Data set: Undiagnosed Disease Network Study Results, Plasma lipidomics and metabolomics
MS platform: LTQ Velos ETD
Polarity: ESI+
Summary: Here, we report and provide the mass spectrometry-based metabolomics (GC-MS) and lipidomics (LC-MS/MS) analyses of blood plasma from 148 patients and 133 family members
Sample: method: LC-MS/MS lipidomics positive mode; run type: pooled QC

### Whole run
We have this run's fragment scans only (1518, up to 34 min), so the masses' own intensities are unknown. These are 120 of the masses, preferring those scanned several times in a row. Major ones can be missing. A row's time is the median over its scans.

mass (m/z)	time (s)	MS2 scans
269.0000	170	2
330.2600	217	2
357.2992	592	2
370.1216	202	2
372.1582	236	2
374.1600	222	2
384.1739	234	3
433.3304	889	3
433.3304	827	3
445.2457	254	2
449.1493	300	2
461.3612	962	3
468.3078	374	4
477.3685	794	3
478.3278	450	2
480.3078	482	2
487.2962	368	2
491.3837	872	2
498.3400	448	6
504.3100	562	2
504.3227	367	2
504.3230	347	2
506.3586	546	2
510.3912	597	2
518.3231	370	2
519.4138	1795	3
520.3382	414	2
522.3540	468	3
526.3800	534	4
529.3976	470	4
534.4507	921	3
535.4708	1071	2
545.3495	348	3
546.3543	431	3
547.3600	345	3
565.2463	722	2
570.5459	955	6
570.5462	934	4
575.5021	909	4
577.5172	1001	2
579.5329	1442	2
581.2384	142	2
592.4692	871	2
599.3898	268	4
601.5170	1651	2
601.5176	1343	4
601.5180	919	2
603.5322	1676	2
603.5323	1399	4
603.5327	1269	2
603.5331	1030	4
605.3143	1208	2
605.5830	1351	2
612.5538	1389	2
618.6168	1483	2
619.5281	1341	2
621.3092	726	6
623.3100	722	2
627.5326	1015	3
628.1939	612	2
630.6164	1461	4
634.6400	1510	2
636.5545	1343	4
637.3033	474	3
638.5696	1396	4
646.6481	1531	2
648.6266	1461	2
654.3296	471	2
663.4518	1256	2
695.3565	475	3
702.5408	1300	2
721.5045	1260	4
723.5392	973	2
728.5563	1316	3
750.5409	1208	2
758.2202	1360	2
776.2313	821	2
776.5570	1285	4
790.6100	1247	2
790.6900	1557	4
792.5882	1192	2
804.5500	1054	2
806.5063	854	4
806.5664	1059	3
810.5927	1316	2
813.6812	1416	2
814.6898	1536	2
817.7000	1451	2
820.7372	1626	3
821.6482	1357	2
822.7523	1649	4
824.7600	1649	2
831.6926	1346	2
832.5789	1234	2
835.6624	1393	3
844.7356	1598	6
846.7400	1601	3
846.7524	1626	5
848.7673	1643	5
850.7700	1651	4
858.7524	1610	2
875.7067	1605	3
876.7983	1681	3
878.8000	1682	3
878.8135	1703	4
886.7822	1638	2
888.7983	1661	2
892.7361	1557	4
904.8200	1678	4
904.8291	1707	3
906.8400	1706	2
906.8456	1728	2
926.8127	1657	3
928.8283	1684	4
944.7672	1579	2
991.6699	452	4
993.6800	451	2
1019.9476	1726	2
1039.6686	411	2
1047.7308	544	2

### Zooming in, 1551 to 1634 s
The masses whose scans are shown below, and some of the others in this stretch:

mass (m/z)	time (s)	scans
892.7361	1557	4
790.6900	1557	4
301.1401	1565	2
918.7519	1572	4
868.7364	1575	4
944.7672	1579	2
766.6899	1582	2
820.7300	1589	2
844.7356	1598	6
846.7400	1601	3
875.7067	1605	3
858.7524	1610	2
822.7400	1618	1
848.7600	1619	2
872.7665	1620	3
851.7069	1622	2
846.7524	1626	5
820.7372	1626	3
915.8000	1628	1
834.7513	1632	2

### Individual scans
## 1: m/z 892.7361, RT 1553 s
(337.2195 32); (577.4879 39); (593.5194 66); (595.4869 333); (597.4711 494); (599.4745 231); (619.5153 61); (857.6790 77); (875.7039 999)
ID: Best ion formula, uncertain: C57H98NO6+. This scan alone may not settle the call.

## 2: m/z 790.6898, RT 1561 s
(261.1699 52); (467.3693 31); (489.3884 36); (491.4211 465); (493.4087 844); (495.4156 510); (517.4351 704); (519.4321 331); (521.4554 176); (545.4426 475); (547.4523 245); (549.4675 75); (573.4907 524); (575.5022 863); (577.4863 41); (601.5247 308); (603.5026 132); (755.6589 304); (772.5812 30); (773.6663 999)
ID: Ion formula C49H92NO6+; adduct and structure open. This scan alone may not settle the call.
Peak formulas, by exact mass: 261.1699 C13H25O5+; 521.4554 C33H61O4+; 545.4426 C34H59NO4+•; 573.4907 C37H65O4+; 575.5022 C37H67O4+; 773.6663 C49H89O6+ loss of NH3

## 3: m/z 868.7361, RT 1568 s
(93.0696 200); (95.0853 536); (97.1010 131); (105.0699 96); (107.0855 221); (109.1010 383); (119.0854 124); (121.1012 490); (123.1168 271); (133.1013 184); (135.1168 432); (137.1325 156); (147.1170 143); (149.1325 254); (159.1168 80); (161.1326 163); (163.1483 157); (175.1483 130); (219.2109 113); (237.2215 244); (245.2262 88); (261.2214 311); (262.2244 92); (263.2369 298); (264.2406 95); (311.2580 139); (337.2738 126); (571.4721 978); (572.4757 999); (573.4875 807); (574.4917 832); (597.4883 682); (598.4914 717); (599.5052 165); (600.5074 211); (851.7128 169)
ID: Lipid: TG 52:6 (C55H94O6, [M+NH4]+).
Peak formulas, by exact mass: 93.0696 C7H9+; 95.0853 C7H11+; 97.1010 C7H13+; 105.0699 C8H9+; 107.0855 C8H11+; 109.1010 C8H13+; 119.0854 C9H11+; 121.1012 C9H13+; 123.1168 C9H15+; 133.1013 C10H13+; 135.1168 C10H15+; 137.1325 C10H17+; 147.1170 C11H15+; 149.1325 C11H17+; 159.1168 C12H15+; 161.1326 C12H17+; 163.1483 C12H19+; 175.1483 C13H19+; 219.2109 C16H27+; 237.2215 C16H29O+; 245.2262 C18H29+; 261.2214 C18H29O+; 263.2369 C18H31O+; 311.2580 C19H35O3+; 337.2738 C21H37O3+; 571.4721 C37H63O4+; 573.4875 C37H65O4+; 597.4883 C39H65O4+; 599.5052 C39H67O4+; 851.7128 C55H95O6+ loss of NH3

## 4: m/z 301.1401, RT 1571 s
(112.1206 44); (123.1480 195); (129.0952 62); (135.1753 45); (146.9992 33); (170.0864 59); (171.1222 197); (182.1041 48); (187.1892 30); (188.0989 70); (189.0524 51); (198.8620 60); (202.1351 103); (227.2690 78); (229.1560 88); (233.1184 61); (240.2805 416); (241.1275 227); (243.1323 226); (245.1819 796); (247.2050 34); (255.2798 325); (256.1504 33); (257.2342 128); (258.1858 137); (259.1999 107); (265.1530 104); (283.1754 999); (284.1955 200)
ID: Best ion formula, uncertain: C16H22NaO4+. This scan alone may not settle the call.

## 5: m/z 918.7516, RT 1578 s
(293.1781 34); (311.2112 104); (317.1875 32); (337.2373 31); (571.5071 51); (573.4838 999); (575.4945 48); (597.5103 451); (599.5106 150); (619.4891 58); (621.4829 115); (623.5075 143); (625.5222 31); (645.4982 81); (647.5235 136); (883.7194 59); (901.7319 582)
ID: Ion formula C59H100NO6+; adduct and structure open.

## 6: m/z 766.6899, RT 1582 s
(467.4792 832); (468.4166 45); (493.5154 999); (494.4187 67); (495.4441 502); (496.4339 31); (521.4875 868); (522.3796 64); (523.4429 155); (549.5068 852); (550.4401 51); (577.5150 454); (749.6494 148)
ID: Best ion formula, uncertain: C47H92NO6+.

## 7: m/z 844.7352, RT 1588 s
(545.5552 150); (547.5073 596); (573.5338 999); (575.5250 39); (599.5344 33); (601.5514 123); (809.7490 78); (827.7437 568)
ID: Best ion formula, uncertain: C53H98NO6+. This scan alone may not settle the call.
Peak formulas, by exact mass: 547.5073 C36H67O3+

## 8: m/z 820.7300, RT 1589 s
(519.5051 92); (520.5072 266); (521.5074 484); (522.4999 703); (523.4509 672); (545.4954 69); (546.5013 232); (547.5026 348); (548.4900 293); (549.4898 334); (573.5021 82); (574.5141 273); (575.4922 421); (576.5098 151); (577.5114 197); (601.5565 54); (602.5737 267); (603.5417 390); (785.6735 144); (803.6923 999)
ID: Best ion formula, uncertain: C51H96NO6+. What was isolated is the M+2 isotope of that ion.

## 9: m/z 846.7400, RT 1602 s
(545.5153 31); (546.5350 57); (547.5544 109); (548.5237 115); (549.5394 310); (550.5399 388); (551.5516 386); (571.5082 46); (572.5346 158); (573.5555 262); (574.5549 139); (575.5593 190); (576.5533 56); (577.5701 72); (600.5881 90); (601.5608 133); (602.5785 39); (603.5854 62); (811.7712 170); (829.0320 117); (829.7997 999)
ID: Best ion formula, uncertain: C53H98NO6+. What was isolated is the M+2 isotope of that ion.

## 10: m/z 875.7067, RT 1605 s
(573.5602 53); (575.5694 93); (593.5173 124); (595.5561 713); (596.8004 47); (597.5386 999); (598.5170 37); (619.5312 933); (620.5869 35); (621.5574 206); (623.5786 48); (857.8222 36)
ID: C55H96NaO6+; most likely C55H96O6 as [M+Na]+. No structure assigned. Class: Glycerolipids. This scan alone may not settle the call.
Peak formulas, by exact mass: 619.5312 C39H71O5+; 623.5786 C43H75O2+

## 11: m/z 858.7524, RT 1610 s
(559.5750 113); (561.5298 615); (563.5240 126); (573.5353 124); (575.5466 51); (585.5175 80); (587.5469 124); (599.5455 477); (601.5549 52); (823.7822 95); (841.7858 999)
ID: Best ion formula, uncertain: C54H100NO6+.

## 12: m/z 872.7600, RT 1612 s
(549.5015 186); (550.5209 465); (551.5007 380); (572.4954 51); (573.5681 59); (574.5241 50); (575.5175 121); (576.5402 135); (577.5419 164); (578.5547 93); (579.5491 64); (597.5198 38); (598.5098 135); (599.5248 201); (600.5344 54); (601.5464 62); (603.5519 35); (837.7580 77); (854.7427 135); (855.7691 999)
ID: Best ion formula, uncertain: C55H100NO6+. What was isolated is the M+2 isotope of that ion.

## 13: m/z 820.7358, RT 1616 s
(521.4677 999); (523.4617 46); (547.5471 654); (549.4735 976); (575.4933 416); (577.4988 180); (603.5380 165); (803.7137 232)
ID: Best ion formula, uncertain: C51H98NO6+.
Peak formulas, by exact mass: 547.5471 C37H71O2+; 549.4735 C34H63NO4+•; 575.4933 C36H65NO4+•; 803.7137 C51H95O6+ loss of NH3

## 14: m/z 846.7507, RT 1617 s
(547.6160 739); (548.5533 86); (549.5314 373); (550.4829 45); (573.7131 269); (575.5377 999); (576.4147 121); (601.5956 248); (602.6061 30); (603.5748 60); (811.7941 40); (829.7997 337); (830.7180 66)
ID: Best ion formula, uncertain: C53H100NO6+.
Peak formulas, by exact mass: 547.6160 C39H79+; 550.4829 C34H64NO4+; 575.5377 C38H71O3+

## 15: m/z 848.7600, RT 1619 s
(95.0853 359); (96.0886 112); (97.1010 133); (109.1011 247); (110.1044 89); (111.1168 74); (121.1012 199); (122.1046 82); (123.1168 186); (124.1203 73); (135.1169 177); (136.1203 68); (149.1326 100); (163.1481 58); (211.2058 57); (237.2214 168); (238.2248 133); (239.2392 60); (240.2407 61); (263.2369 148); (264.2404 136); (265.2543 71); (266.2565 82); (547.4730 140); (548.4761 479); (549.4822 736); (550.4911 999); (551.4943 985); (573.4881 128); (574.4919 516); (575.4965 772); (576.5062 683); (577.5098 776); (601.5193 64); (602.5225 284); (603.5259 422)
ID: Best ion formula, uncertain: C53H100NO6+. What was isolated is the M+2 isotope of that ion.

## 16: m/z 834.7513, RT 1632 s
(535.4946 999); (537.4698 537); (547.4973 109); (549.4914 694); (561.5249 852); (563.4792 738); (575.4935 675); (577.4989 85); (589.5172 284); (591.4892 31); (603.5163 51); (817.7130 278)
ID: Ion formula C52H100NO6+; adduct and structure open.
Peak formulas, by exact mass: 547.4973 C35H65NO3+•; 561.5249 C37H69O3+; 575.4935 C36H65NO4+•; 589.5172 C38H69O4+

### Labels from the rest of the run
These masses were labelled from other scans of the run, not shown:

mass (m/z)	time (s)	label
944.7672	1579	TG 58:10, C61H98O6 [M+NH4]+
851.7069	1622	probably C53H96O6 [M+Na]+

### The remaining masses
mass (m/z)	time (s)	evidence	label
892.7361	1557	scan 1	tentatively C57H98NO6+
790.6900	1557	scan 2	probably C49H92NO6+
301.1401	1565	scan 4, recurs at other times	tentatively C16H22NaO4+ (perhaps background, or a peak's tail)
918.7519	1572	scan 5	probably C59H100NO6+
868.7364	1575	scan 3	TG 52:6, C55H94O6 [M+NH4]+
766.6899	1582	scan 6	tentatively C47H92NO6+
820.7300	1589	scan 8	perhaps an isotope peak of C51H96NO6+
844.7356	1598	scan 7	tentatively C53H98NO6+
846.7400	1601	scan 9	perhaps an isotope peak of C53H98NO6+
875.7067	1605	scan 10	probably C55H96O6 [M+Na]+
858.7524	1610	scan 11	tentatively C54H100NO6+
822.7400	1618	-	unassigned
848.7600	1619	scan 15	perhaps an isotope peak of C53H100NO6+
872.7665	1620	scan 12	perhaps an isotope peak of C55H100NO6+
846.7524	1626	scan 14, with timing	probably [M+NH4]+ of the molecule that gives 851.7069 (C53H96O6)
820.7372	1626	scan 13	tentatively C51H98NO6+
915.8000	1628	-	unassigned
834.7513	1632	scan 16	C52H100NO6+

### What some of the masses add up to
- At 1622 s, 2 masses probably come from one molecule, C53H96O6: 851.7069 [M+Na]+ and 846.7524 [M+NH4]+.